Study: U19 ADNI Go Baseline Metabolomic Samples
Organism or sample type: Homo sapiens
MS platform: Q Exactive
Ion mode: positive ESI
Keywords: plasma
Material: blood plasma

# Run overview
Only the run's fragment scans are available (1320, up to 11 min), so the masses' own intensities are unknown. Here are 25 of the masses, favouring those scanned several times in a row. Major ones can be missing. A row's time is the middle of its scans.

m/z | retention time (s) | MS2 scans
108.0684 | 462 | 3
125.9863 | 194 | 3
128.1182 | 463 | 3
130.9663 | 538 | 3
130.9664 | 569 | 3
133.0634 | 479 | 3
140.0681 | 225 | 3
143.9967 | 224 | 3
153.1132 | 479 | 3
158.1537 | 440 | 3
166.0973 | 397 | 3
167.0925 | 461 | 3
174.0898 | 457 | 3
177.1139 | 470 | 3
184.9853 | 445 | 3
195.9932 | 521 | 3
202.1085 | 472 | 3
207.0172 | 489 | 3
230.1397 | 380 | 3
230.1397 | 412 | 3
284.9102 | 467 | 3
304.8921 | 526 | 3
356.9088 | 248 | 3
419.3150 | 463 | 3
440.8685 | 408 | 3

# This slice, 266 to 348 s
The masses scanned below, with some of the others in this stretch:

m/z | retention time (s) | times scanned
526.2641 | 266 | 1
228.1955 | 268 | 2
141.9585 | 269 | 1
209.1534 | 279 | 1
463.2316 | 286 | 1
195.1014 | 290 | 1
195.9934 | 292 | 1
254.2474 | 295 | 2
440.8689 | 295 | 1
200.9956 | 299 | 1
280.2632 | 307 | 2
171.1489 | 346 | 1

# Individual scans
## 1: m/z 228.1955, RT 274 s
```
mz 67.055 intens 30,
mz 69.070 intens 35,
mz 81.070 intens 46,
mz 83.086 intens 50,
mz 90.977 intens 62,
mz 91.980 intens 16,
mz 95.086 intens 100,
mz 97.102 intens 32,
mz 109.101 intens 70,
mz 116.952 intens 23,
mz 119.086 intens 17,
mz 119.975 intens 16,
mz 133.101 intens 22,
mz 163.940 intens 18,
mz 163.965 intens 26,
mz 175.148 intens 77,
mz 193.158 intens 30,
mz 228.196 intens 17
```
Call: Composition C13H26NO2+; not identified further. (p = 1.00).
Peaks:
67.055 C5H7+
69.070 C5H9+
81.070 C6H9+
83.086 C6H11+
95.086 C7H11+
97.102 C7H13+
109.101 C8H13+
119.086 C9H11+
133.101 C10H13+
175.148 C13H19+ loss of 2 H2O + NH3
193.158 C13H21O+ loss of H2O + NH3
228.196 C13H26NO2+ precursor

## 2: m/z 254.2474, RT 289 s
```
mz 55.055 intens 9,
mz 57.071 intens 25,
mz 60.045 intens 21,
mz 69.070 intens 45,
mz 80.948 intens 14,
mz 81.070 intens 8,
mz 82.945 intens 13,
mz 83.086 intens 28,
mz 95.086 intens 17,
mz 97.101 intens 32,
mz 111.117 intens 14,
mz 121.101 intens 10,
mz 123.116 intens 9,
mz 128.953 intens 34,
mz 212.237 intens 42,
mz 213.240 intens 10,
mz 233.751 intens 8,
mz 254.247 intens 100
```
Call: Composition C16H32NO+; not identified further. (p = 1.00).
Chance of each structure:
N-[(Z)-tetradec-9-enyl]acetamide, CCCCC=CCCCCCCCCNC(C)=O as [M+H]+ 0.12
N-(3-hydroxytetradecan-2-yl)acetamide, CCCCCCCCCCCC(O)C(C)NC(C)=O as [M+H-H2O]+ 0.07
not listed 0.81
Peaks:
55.055 C4H7+
57.071 C4H9+
60.045 C2H6NO+
69.070 C5H9+
81.070 C6H9+
83.086 C6H11+
95.086 C7H11+
97.101 C7H13+
111.117 C8H15+
121.101 C9H13+
123.116 C9H15+
212.237 C14H30N+ loss of C2H2O
254.247 C16H32NO+ precursor

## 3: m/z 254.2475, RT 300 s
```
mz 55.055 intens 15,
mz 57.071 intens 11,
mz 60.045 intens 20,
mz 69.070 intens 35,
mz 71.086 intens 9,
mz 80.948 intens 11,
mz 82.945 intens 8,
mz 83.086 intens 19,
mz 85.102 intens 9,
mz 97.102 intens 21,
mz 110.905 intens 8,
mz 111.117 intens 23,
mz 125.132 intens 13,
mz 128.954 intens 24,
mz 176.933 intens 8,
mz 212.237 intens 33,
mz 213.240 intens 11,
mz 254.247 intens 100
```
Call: Composition C16H32NO+; not identified further. (p = 1.00).
Chance of each structure:
N-[(Z)-tetradec-9-enyl]acetamide, CCCCC=CCCCCCCCCNC(C)=O as [M+H]+ 0.12
N-(3-hydroxytetradecan-2-yl)acetamide, CCCCCCCCCCCC(O)C(C)NC(C)=O as [M+H-H2O]+ 0.07
not listed 0.81
Peaks:
55.055 C4H7+
57.071 C4H9+
60.045 C2H6NO+
69.070 C5H9+
71.086 C5H11+
83.086 C6H11+
85.102 C6H13+
97.102 C7H13+
111.117 C8H15+
125.132 C9H17+
212.237 C14H30N+ loss of C2H2O
254.247 C16H32NO+ precursor

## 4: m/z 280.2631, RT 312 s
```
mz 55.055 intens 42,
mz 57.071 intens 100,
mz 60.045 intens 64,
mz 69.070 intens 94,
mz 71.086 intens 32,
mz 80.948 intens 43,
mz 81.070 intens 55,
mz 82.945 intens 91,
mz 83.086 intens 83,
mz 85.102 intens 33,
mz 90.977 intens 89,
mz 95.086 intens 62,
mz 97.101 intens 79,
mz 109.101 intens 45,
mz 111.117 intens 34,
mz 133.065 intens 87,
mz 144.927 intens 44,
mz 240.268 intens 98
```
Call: Composition C18H34NO+; not identified further. (p = 0.97).
Peaks:
55.055 C4H7+
57.071 C4H9+
60.045 C2H6NO+
69.070 C5H9+
71.086 C5H11+
81.070 C6H9+
83.086 C6H11+
85.102 C6H13+
95.086 C7H11+
97.101 C7H13+
109.101 C8H13+
111.117 C8H15+

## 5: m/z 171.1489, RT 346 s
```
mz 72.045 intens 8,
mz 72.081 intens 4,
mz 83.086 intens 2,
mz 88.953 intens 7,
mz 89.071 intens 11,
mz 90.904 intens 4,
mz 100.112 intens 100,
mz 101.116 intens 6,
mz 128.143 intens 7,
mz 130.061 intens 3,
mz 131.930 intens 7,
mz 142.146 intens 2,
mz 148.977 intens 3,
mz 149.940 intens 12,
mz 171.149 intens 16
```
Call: Likely formula C9H18N2O ([M+H]+, ion C9H19N2O+). (p = 0.90).
Chance of each structure for C9H18N2O [M+H]+:
2-amino-N-cyclohexylpropanamide, CC(N)C(=O)NC1CCCCC1 0.21
not listed 0.79
Peaks:
72.045 C3H6NO+ loss of C6H13N
72.081 C4H10N+ loss of C5H9NO
89.071 C3H9N2O+ loss of C6H10
100.112 C6H14N+ loss of C3H5NO
128.143 C8H18N+ loss of HNCO
171.149 C9H19N2O+ precursor

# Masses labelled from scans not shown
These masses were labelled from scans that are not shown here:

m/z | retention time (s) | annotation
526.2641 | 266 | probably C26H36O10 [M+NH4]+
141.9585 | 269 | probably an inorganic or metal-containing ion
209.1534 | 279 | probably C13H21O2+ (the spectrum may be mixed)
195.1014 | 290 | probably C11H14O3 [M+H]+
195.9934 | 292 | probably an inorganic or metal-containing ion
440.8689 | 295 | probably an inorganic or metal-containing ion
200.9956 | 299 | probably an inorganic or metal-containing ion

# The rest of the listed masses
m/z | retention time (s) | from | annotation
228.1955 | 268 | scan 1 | C13H26NO2+
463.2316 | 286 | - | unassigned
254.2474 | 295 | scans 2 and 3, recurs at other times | C16H32NO+ (perhaps background, or a peak's tail)
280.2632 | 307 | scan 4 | C18H34NO+
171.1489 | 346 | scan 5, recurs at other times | probably C9H18N2O [M+H]+ (perhaps background, or a peak's tail)